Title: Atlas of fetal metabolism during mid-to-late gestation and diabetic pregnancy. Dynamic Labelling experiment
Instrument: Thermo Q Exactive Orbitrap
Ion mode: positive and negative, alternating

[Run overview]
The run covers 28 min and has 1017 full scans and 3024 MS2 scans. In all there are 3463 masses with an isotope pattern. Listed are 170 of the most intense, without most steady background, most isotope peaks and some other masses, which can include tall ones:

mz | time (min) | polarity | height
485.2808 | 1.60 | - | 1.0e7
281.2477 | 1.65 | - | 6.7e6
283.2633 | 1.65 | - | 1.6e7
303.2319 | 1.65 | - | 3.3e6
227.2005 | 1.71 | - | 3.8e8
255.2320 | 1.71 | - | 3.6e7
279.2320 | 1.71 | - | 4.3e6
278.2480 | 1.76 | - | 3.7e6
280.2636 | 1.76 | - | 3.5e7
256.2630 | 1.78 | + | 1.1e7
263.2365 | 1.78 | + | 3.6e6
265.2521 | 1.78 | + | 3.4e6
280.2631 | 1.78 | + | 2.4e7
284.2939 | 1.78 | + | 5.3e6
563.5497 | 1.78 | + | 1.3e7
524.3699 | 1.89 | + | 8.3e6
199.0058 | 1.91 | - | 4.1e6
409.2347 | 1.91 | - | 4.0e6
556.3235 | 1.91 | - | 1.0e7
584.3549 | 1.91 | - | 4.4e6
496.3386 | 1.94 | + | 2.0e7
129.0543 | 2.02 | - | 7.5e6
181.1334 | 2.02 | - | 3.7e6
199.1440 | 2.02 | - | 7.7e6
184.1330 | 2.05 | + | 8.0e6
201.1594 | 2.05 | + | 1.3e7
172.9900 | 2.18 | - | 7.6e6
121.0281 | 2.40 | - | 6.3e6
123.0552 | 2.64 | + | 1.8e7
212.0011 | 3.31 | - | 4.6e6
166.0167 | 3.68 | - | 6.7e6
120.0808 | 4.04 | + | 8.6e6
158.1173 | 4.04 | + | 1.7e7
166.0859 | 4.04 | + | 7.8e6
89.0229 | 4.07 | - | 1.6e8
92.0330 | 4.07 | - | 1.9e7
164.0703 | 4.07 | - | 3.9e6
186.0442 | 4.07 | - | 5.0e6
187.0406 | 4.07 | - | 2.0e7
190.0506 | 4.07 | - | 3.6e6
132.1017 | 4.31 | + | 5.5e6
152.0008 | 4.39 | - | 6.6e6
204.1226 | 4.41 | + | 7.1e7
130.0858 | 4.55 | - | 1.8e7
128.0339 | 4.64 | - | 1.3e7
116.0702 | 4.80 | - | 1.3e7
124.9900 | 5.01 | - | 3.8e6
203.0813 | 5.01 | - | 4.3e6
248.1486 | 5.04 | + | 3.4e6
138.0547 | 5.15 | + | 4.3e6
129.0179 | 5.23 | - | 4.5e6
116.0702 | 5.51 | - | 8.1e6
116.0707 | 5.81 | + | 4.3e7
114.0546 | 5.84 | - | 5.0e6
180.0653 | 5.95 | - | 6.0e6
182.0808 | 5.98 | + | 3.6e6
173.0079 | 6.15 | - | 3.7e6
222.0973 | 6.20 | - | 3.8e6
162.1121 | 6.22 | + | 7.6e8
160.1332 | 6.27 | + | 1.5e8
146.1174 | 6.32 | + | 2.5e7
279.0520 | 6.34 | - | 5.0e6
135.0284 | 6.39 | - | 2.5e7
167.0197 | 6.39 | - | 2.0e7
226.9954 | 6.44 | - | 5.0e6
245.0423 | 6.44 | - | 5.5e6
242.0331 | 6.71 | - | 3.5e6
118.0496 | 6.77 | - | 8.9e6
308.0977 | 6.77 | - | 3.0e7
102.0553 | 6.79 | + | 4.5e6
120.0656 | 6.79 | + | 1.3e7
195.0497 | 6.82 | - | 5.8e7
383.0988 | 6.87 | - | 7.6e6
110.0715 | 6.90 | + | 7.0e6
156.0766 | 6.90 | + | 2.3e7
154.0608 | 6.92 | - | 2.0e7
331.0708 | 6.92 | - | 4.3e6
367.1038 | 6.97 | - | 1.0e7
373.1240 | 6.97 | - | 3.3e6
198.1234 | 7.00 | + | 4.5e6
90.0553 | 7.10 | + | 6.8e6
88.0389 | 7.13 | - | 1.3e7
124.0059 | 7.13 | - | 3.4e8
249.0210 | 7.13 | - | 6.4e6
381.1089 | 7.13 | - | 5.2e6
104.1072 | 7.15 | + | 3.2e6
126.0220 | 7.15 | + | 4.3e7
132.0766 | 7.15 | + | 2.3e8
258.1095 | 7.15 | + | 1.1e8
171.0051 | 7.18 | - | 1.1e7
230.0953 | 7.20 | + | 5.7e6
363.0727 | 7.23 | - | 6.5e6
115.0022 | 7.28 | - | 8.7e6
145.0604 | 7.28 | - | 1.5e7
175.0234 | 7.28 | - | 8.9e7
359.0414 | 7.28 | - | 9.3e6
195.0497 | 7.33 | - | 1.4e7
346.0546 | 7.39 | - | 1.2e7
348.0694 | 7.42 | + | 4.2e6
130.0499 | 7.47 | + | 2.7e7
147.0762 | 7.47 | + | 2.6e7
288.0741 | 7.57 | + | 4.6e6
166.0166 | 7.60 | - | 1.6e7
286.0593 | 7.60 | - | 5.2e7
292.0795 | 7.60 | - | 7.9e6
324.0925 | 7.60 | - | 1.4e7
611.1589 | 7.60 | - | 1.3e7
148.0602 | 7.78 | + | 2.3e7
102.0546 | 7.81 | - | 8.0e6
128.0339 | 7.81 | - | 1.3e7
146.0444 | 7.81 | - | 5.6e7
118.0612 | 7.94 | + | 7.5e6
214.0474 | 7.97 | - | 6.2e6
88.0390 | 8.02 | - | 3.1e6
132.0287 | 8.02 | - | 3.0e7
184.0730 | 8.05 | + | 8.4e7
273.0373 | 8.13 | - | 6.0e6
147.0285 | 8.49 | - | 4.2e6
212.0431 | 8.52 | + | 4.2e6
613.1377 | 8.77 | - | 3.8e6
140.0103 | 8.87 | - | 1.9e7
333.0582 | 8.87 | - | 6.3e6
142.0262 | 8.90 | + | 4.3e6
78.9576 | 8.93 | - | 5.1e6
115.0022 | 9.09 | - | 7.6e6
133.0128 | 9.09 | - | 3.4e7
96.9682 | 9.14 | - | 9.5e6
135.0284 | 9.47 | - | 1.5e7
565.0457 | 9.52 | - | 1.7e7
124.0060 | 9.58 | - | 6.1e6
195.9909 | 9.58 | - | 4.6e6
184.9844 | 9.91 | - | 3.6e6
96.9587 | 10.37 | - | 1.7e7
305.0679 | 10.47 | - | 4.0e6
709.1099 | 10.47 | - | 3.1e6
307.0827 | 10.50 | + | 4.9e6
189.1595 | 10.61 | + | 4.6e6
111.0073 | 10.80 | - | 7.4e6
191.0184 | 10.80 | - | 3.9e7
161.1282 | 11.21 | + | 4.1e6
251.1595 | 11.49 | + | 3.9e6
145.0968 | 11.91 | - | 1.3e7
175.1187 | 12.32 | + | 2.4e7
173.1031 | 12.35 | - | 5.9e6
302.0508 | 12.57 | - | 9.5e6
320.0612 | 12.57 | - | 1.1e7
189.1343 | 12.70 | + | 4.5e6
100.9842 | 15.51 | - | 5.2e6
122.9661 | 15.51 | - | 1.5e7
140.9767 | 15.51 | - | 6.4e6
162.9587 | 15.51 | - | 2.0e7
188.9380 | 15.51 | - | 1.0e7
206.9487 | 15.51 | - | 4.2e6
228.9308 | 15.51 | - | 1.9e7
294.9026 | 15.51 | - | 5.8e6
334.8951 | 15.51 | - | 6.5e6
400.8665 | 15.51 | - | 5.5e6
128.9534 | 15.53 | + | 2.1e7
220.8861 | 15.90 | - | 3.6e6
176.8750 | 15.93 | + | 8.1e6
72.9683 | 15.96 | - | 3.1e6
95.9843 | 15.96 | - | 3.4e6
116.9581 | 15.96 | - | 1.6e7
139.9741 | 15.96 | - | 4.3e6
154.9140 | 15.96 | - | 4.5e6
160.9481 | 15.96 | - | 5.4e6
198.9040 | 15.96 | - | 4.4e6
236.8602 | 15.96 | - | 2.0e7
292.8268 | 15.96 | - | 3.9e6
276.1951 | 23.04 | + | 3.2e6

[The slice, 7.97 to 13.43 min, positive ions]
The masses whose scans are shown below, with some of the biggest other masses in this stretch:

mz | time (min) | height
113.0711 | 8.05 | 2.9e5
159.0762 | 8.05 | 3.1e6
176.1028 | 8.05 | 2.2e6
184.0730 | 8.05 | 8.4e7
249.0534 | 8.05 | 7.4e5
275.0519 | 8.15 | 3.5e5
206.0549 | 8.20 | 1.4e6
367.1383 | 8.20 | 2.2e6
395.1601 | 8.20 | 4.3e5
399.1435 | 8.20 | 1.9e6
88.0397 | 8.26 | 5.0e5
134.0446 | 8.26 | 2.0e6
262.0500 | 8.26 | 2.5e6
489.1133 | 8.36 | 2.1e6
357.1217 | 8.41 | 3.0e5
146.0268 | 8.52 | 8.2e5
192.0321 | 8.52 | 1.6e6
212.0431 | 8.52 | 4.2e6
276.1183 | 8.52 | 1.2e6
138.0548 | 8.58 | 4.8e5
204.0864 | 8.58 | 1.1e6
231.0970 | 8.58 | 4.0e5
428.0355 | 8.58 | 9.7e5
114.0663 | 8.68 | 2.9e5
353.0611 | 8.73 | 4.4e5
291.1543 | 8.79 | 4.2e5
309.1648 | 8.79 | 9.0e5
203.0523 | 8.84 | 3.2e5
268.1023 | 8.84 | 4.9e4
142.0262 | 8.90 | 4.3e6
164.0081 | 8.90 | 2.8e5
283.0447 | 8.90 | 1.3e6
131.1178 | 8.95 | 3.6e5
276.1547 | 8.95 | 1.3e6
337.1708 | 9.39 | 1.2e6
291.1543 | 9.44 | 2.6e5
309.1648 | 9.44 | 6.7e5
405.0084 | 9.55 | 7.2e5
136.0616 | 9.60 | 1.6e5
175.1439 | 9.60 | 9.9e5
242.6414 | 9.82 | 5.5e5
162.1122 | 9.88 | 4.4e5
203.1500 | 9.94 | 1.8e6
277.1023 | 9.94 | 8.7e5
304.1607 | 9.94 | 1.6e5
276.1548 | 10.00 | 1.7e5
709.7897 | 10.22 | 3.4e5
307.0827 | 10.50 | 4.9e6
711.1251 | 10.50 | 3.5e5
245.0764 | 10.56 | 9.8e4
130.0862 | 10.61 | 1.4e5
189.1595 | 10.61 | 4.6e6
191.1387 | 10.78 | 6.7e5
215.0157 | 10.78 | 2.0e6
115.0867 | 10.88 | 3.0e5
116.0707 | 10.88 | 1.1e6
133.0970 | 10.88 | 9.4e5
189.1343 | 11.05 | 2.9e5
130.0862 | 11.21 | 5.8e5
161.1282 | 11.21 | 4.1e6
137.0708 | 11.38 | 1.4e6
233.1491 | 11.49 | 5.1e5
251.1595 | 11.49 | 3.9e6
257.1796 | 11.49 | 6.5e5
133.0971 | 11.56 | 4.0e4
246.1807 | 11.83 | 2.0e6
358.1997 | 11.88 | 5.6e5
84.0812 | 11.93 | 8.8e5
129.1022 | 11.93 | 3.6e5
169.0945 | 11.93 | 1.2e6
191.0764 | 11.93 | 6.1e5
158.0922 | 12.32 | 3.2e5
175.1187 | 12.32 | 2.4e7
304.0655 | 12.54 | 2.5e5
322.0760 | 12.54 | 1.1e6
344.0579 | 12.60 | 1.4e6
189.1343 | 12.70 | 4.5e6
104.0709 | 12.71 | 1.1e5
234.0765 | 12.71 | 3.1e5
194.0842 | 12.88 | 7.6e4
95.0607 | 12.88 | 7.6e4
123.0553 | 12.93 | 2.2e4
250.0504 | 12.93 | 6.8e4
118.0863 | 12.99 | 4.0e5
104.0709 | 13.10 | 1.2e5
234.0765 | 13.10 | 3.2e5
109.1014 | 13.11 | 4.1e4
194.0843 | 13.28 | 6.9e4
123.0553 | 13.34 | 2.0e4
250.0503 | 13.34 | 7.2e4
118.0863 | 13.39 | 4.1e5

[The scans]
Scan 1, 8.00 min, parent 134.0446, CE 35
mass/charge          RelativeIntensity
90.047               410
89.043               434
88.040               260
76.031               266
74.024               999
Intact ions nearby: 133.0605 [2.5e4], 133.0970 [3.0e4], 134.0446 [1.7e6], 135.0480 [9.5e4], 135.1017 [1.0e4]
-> Aspartic acid, NC(CC(=O)O)C(=O)O; C4H7NO4, [M+H]+. No standard was run. Class: Carboxylic acids and derivatives.
Candidates for C4H7NO4 [M+H]+, with the chance of each: 0.93 Aspartic acid, NC(CC(=O)O)C(=O)O | 0.07 not listed

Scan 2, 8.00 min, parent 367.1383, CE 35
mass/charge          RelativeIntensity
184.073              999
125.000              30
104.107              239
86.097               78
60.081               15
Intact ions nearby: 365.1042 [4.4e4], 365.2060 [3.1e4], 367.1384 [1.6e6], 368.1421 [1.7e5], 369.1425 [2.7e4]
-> Composition C10H29N2O8P2+; not identified further. This ion alone may not settle the call.

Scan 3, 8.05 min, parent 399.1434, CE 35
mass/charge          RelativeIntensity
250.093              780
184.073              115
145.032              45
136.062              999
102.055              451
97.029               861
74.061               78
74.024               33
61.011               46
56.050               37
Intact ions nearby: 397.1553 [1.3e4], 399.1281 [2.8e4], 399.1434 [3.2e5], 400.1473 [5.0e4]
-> Level 2: S-adenosyl-L-methionine | C15H22N6O5S | [M+H]+ | C[S+](CCC(N)C(=O)[O-])CC1OC(n2cnc3c(N)ncnc32)C(O)C1O. Compound class: 5-deoxyribonucleosides.

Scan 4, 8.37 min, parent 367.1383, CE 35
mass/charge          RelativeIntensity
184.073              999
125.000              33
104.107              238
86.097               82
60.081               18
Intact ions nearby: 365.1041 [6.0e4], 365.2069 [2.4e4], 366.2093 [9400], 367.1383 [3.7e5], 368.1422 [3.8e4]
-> Composition C10H29N2O8P2+; not identified further. This ion alone may not settle the call.

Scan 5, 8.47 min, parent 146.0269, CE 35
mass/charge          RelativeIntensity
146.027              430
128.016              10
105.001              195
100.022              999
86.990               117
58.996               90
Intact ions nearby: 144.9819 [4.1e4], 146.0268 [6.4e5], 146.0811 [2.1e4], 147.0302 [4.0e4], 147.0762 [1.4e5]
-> Fragment formulas: 105.001 C3H5O2S+, 100.022 C4H6NS+, 86.990 C3H3OS+. Composition C5H8NO2S+; not identified further. Class: Carboxylic acids and derivatives.

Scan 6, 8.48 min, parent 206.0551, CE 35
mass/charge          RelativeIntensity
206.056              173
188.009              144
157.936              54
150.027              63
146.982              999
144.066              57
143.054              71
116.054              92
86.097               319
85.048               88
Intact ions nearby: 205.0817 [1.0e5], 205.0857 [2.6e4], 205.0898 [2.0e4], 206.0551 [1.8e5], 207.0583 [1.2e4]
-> Composition C5H14NNaO4P+; not identified further. This ion alone may not settle the call.

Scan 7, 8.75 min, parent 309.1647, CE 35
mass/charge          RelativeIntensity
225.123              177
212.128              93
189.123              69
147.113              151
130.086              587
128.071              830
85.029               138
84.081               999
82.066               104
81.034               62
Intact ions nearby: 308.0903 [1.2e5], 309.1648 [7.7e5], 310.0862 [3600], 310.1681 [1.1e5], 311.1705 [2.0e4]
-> Fragments: 225.123 C11H17N2O3+, 147.113 C6H15N2O2+, 130.086 C6H12NO2+, 128.071 C6H10NO2+, 85.029 C4H5O2+, 84.081 C5H10N+. Tentative: fructosyl-lysine (C12H24N2O7, [M+H]+), NC(CCCCNCC(=O)C(O)C(O)C(O)CO)C(=O)O, or a close isomer. Belongs to Organic acids and derivatives > Carboxylic acids and derivatives.

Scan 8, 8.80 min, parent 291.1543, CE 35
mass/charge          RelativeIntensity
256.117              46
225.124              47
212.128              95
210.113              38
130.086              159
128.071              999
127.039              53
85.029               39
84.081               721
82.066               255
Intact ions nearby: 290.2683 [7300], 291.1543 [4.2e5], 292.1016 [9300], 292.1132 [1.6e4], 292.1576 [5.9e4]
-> Appears at about the same time as scan 7, and the two masses fit one molecule, C12H24N2O7, as [M+H]+ there and [M+H-H2O]+ here. So this ion is probably C12H23N2O6+.

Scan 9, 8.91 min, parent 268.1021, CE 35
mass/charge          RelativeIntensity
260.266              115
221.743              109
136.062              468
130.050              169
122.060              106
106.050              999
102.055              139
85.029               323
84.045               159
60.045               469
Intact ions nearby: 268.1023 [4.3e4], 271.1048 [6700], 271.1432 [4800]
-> Assigned product ions: 106.050 C3H8NO3+, 60.045 C2H6NO+. Likely formula C9H17NO8 ([M+H]+, ion C9H18NO8+).
Candidates for C9H17NO8 [M+H]+, with the chance of each: 0.14 O-(alpha-mannosyl)-serine, NC(COC1OC(CO)C(O)C(O)C1O)C(=O)O | 0.14 O=C(O)C(CO)NC1OC(CO)C(O)C(O)C1O | 0.72 not listed

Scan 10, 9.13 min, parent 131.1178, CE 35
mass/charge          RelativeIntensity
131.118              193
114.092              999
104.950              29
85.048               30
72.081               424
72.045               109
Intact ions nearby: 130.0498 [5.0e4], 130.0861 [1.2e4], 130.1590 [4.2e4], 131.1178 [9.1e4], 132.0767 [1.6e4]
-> N-acetylputrescine, CC(=O)NCCCCN; C6H14N2O, [M+H]+. No standard was run. Class: Carboximidic acids and derivatives.
Candidates for C6H14N2O [M+H]+, with the chance of each: 0.99 N-acetylputrescine, CC(=O)NCCCCN | 0.01 not listed

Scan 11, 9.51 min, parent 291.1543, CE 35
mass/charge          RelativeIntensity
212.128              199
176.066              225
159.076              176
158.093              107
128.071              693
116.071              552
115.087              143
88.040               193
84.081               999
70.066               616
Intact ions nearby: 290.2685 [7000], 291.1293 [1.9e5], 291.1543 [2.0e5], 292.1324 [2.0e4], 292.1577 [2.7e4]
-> Composition C12H23N2O6+; not identified further. This ion alone may not settle the call.

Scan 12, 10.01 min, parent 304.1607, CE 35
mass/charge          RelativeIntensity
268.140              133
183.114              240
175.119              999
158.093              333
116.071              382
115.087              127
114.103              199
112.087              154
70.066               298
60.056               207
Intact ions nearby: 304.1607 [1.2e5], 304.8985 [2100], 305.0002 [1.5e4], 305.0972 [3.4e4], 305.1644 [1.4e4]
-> Likely formula C11H21N5O5 ([M+H]+, ion C11H22N5O5+). Class: Carboxylic acids and derivatives.
Candidates for C11H21N5O5 [M+H]+, with the chance of each: 0.45 gamma-Glutamylarginine, N=C(N)NCCCC(NC(=O)CCC(N)C(=O)O)C(=O)O | 0.55 not listed

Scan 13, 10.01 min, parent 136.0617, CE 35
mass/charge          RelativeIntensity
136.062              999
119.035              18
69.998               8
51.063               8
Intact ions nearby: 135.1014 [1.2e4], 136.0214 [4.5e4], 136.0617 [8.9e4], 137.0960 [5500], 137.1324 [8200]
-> Composition C5H6N5+; not identified further.

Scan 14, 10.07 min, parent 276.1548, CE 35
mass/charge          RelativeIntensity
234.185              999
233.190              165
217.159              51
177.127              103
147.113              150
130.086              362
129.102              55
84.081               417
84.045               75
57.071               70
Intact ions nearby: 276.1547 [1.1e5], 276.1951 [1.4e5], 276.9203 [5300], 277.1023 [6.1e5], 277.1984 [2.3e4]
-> Fragment formulas: 147.113 C6H15N2O2+, 130.086 C6H12NO2+, 84.081 C5H10N+. Composition C11H22N3O5+; not identified further. Some main peaks are unassigned, so the spectrum may be mixed. The spectrum may be mixed.

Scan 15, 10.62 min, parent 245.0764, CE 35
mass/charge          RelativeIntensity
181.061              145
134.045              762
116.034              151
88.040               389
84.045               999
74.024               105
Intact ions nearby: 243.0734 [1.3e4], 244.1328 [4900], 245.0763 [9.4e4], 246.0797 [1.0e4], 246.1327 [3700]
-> Likely formula C9H12N2O6 ([M+H]+, ion C9H13N2O6+).
Candidates for C9H12N2O6 [M+H]+, with the chance of each: 0.55 PyroGlu-Asp, O=C(O)CC(NC(=O)C1CCC(=O)N1)C(=O)O | 0.45 not listed

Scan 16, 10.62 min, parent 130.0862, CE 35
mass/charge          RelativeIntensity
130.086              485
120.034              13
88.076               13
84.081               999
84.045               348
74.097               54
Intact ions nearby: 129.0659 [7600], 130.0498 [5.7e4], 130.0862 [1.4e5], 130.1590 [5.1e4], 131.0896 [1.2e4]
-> Losses from the precursor: CH2O2 to 84.081, C2H6O to 84.045. Fragment formulas: 84.081 C5H10N+, 84.045 C4H6NO+, 74.097 C4H12N+. Likely formula C6H11NO2 ([M+H]+, ion C6H12NO2+). Class: Carboxylic acids and derivatives.
Candidates for C6H11NO2 [M+H]+, with the chance of each: 0.13 Pipecolic acid, O=C(O)C1CCCCN1 | 0.06 cycloleucine, NC1(C(=O)O)CCCC1 | 0.03 N-Methyl-L-proline, CN1CCCC1C(=O)O | 0.78 not listed

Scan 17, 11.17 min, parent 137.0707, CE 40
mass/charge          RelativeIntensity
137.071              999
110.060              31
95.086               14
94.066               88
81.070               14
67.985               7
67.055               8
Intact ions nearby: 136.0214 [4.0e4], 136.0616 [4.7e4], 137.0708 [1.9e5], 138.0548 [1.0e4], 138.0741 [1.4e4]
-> Fragments: 110.060 C6H8NO+, 94.066 C6H8N+, 81.070 C6H9+, 67.055 C5H7+. Composition C7H9N2O+; not identified further. Class: Pyridines and derivatives.

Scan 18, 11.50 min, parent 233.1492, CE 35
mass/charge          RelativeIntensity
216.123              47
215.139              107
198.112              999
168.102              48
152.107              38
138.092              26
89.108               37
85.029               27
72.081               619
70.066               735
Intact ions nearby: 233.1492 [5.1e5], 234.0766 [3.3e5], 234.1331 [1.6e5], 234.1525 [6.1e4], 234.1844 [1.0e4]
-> Composition C10H21N2O4+; not identified further.
Candidates for C10H22N2O5 [M+H-H2O]+, with the chance of each: 0.09 NCCCCNC1C(O)OC(CO)C(O)C1O (in silico) | 0.04 NCCCCNCC(=O)C(O)C(O)C(O)CO (in silico) | 0.87 not listed

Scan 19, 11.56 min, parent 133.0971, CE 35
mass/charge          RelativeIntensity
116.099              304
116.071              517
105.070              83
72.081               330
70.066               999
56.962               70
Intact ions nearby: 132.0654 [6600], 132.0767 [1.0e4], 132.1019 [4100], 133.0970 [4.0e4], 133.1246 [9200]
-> Assigned product ions: 116.071 C5H10NO2+, 70.066 C4H8N+. Likely formula C5H12N2O2 ([M+H]+, ion C5H13N2O2+). Class: Carboxylic acids and derivatives.

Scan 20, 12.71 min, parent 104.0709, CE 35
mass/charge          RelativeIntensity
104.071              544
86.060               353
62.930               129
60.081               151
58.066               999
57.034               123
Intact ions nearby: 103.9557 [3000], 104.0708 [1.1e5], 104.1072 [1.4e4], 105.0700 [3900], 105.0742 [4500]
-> Losses from the precursor: H2O to 86.060, CO2 to 60.081, CH2O2 to 58.066. Assigned product ions: 86.060 C4H8NO+, 60.081 C3H10N+, 58.066 C3H8N+, 57.034 C3H5O+. [M+H]+ of C4H9NO2; a weak lead is 3-aminoisobutanoic acid, CC(CN)C(=O)O or something close to it.
Candidates for C4H9NO2 [M+H]+, with the chance of each: 0.35 3-aminoisobutanoic acid, CC(CN)C(=O)O | 0.65 not listed

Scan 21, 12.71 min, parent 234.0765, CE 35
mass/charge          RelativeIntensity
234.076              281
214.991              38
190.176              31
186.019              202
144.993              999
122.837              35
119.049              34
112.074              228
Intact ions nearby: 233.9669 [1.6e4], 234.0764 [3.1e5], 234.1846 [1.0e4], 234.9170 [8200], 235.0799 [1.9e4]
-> Tentatively C[N+](C)(CCO)CCCS(=O)(=O)[O-] (C7H17NO4S, [M+Na]+). Class: Organic sulfonic acids and derivatives.
Candidates for C7H17NO4S [M+Na]+, with the chance of each: 0.52 C[N+](C)(CCO)CCCS(=O)(=O)[O-] | 0.48 not listed

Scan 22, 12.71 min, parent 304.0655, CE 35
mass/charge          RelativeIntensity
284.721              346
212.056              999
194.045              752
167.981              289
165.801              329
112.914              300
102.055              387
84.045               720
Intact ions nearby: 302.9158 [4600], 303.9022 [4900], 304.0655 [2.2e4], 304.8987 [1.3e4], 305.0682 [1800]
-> Likely formula C11H15NO10 ([M+H-H2O]+, ion C11H14NO9+). Class: Carboxylic acids and derivatives. This ion alone may not settle the call.

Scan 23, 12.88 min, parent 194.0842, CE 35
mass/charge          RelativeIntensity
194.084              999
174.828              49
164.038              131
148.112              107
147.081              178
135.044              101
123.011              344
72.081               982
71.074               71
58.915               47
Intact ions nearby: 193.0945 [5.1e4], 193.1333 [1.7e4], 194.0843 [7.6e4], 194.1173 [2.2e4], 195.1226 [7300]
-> Assigned product ions: 164.038 C5H10NO3S+, 123.011 C3H7O3S+, 72.081 C4H10N+. Ion formula probably C7H16NO3S+.

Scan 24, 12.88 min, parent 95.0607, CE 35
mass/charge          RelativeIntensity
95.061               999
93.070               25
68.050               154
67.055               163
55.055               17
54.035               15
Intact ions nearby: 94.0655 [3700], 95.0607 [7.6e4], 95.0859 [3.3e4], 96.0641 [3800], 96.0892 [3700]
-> Losses from the precursor: HCN to 68.050. Assigned ions: 68.050 C4H6N+, 55.055 C4H7+. Likely formula C5H6N2 ([M+H]+, ion C5H7N2+).

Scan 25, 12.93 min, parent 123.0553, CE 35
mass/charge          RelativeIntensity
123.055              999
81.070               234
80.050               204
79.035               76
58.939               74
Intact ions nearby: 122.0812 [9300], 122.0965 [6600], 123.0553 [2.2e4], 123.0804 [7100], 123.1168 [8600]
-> Losses from the precursor: HNCO to 80.050. Ion formula probably C6H7N2O+.

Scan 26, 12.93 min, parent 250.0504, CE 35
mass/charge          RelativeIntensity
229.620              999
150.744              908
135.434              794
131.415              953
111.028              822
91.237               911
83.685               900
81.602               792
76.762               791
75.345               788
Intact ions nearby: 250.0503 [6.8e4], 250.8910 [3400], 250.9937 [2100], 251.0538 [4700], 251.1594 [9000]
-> Composition C7H17KNO4S+; not identified further. This ion alone may not settle the call. Some main peaks are unassigned, so the spectrum may be mixed.

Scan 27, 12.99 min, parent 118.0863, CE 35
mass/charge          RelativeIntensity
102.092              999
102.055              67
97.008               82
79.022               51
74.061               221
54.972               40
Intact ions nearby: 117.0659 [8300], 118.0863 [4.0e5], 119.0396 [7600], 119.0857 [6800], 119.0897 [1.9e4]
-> Composition C5H12NO2+; not identified further.

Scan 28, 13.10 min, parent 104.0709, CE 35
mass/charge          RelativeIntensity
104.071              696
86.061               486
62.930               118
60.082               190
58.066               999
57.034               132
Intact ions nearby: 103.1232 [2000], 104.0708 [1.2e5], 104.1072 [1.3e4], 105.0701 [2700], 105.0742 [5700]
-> Losses from the precursor: H2O to 86.061, CO2 to 60.082, CH2O2 to 58.066. [M+H]+ of C4H9NO2; a weak lead is 3-aminoisobutanoic acid, CC(CN)C(=O)O or something close to it.
Candidates for C4H9NO2 [M+H]+, with the chance of each: 0.35 3-aminoisobutanoic acid, CC(CN)C(=O)O | 0.65 not listed

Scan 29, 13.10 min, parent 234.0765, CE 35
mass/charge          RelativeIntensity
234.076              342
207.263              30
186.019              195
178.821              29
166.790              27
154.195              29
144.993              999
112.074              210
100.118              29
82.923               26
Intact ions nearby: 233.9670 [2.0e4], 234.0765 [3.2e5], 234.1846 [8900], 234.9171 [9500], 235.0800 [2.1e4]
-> Tentatively C[N+](C)(CCO)CCCS(=O)(=O)[O-] (C7H17NO4S, [M+Na]+). Class: Organic sulfonic acids and derivatives.
Candidates for C7H17NO4S [M+Na]+, with the chance of each: 0.52 C[N+](C)(CCO)CCCS(=O)(=O)[O-] | 0.48 not listed

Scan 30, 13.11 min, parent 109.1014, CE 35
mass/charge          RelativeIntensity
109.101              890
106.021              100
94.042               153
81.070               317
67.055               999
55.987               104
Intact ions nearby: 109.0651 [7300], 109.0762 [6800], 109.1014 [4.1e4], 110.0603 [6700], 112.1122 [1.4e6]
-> Losses from the precursor: C2H4 to 81.070, C3H6 to 67.055. Fragments: 81.070 C6H9+, 67.055 C5H7+. Ion formula probably C8H13+.

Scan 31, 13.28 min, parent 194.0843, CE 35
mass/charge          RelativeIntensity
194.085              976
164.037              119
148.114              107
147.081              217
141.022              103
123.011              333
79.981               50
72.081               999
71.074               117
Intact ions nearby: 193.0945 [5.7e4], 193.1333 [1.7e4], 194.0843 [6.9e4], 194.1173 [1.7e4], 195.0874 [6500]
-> Ion formula probably C7H16NO3S+.

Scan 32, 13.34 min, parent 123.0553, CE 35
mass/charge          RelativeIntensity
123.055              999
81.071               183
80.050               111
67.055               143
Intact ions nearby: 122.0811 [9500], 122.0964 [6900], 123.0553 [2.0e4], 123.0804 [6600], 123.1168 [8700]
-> Losses from the precursor: HNCO to 80.050. Composition C6H7N2O+; not identified further. Class: Pyridines and derivatives. This scan alone may not settle the call.

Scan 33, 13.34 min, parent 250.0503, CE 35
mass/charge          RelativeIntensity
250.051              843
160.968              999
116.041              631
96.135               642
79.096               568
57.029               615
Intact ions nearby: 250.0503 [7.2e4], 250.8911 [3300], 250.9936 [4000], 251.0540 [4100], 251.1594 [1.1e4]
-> Composition C7H17KNO4S+; not identified further. This ion alone may not settle the call. Some main peaks are unassigned, so the spectrum may be mixed.

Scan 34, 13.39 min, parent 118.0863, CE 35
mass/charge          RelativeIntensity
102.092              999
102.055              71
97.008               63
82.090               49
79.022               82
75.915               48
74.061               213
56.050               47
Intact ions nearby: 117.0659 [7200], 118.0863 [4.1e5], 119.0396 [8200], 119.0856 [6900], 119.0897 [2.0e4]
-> Composition C5H12NO2+; not identified further.

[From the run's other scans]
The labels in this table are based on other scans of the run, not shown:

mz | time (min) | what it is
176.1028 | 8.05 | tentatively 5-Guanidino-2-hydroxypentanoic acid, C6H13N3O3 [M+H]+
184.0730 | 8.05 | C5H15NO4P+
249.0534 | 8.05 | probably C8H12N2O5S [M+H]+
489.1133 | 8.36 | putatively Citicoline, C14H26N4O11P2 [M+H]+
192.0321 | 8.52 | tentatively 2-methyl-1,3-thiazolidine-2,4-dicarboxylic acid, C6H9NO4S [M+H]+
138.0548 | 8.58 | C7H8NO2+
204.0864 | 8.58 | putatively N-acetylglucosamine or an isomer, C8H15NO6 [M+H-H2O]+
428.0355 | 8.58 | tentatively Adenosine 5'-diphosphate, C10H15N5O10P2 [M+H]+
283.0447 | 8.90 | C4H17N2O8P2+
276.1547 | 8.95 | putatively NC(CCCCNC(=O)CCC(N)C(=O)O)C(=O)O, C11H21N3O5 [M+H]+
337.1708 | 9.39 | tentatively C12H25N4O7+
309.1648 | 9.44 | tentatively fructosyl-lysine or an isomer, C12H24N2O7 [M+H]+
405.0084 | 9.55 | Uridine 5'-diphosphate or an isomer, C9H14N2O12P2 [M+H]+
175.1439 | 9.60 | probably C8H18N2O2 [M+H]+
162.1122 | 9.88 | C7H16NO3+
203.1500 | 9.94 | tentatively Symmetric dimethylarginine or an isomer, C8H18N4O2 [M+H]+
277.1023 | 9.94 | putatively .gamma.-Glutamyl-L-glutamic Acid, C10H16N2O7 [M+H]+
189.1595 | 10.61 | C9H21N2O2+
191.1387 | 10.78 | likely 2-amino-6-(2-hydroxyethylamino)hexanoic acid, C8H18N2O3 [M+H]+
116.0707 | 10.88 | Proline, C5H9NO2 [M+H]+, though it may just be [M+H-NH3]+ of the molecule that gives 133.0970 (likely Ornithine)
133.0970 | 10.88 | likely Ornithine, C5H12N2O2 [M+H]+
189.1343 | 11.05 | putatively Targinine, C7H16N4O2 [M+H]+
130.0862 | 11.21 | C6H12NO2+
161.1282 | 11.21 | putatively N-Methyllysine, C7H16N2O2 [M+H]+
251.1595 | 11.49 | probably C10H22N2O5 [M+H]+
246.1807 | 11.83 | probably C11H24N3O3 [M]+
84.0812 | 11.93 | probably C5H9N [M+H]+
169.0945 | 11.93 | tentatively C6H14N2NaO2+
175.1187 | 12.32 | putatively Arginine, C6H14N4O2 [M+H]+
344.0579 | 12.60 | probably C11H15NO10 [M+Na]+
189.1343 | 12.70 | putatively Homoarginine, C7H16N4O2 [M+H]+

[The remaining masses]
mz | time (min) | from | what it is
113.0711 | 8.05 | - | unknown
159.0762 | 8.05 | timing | probably [M+H-NH3]+ of the molecule that gives 176.1028 (tentatively 5-Guanidino-2-hydroxypentanoic acid)
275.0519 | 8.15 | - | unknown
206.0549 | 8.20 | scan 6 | probably C5H14NNaO4P+
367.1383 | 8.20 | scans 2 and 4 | probably C10H29N2O8P2+
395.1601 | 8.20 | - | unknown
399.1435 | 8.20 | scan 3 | putatively S-adenosyl-L-methionine, C15H22N6O5S [M+H]+
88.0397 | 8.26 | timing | probably an in-source fragment of the molecule that gives 134.0446 (Aspartic acid)
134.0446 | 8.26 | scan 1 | Aspartic acid, C4H7NO4 [M+H]+
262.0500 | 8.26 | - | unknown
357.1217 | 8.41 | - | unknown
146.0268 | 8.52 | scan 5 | C5H8NO2S+
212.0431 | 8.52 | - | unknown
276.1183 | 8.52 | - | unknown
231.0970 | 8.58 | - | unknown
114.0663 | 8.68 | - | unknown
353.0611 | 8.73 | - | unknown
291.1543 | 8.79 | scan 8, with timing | probably [M+H-H2O]+ of the molecule that gives 309.1648 (tentatively fructosyl-lysine or an isomer)
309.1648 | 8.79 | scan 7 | tentatively fructosyl-lysine or an isomer, C12H24N2O7 [M+H]+
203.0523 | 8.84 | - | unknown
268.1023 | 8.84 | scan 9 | probably C9H17NO8 [M+H]+
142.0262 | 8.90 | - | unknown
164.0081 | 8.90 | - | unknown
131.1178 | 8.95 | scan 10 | N-acetylputrescine, C6H14N2O [M+H]+
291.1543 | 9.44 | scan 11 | probably C12H23N2O6+
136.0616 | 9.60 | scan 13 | C5H6N5+
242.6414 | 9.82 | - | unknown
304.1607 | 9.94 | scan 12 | probably C11H21N5O5 [M+H]+
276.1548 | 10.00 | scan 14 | probably C11H22N3O5+ (the spectrum may be mixed)
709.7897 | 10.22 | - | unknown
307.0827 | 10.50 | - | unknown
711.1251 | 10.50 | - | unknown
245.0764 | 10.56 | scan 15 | probably C9H12N2O6 [M+H]+
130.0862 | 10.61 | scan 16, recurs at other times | probably C6H11NO2 [M+H]+ (perhaps background, or a peak's tail)
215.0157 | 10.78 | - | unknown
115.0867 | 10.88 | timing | probably [M+H-H2O]+ of the molecule that gives 133.0970 (likely Ornithine)
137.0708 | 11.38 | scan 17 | C7H9N2O+
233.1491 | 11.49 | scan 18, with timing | probably [M+H-H2O]+ of the molecule that gives 251.1595 (C10H22N2O5)
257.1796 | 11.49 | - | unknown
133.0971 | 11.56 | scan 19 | probably C5H12N2O2 [M+H]+
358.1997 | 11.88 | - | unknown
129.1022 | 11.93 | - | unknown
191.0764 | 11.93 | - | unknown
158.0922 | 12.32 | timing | probably [M+H-NH3]+ of the molecule that gives 175.1187 (putatively Arginine)
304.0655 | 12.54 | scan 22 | probably C11H15NO10 [M+H-H2O]+
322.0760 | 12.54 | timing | probably [M+H]+ of the molecule that gives 344.0579 (C11H15NO10)
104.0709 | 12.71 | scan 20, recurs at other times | tentatively 3-aminoisobutanoic acid or an isomer, C4H9NO2 [M+H]+ (perhaps background, or a peak's tail)
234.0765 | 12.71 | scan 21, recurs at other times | tentatively C[N+](C)(CCO)CCCS(=O)(=O)[O-], C7H17NO4S [M+Na]+, usually a lab contaminant (perhaps background, or a peak's tail)
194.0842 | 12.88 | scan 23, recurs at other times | tentatively C7H16NO3S+ (perhaps background, or a peak's tail)
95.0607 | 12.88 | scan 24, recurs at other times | probably C5H6N2 [M+H]+ (perhaps background, or a peak's tail)
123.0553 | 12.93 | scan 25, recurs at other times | tentatively C6H7N2O+ (perhaps background, or a peak's tail)
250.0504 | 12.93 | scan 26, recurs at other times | probably C7H17KNO4S+ (the spectrum may be mixed) (perhaps background, or a peak's tail)
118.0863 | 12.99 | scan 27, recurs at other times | probably C5H12NO2+ (perhaps background, or a peak's tail)
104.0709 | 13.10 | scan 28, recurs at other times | tentatively 3-aminoisobutanoic acid or an isomer, C4H9NO2 [M+H]+ (perhaps background, or a peak's tail)
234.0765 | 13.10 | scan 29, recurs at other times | tentatively C[N+](C)(CCO)CCCS(=O)(=O)[O-], C7H17NO4S [M+Na]+, usually a lab contaminant (perhaps background, or a peak's tail)
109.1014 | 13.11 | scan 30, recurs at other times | tentatively C8H13+ (perhaps background, or a peak's tail)
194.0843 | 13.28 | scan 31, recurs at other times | tentatively C7H16NO3S+ (perhaps background, or a peak's tail)
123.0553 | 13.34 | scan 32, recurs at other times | probably C6H7N2O+ (perhaps background, or a peak's tail)
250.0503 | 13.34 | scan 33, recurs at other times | probably C7H17KNO4S+ (the spectrum may be mixed) (perhaps background, or a peak's tail)
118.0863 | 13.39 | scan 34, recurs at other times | probably C5H12NO2+ (perhaps background, or a peak's tail)

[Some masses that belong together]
- At 8.05 min, 2 masses probably come from one molecule, tentatively 5-Guanidino-2-hydroxypentanoic acid (C6H13N3O3): 176.1028 [M+H]+ and 159.0762 [M+H-NH3]+.
- At 8.26 min, 2 masses probably come from one molecule, Aspartic acid (C4H7NO4): 134.0446 [M+H]+ and 88.0397 fragment.
- At 8.79 min, 2 masses probably come from one molecule, tentatively fructosyl-lysine or an isomer (C12H24N2O7): 309.1648 [M+H]+ and 291.1543 [M+H-H2O]+.
- At 10.88 min, 2 masses probably come from one molecule, likely Ornithine (C5H12N2O2): 133.0970 [M+H]+ and 115.0867 [M+H-H2O]+.
- At 11.49 min, 2 masses probably come from one molecule, C10H22N2O5: 251.1595 [M+H]+ and 233.1491 [M+H-H2O]+.
- At 12.32 min, 2 masses probably come from one molecule, putatively Arginine (C6H14N4O2): 175.1187 [M+H]+ and 158.0922 [M+H-NH3]+.
- At 12.60 min, 2 masses probably come from one molecule, C11H15NO10: 344.0579 [M+Na]+ and 322.0760 [M+H]+.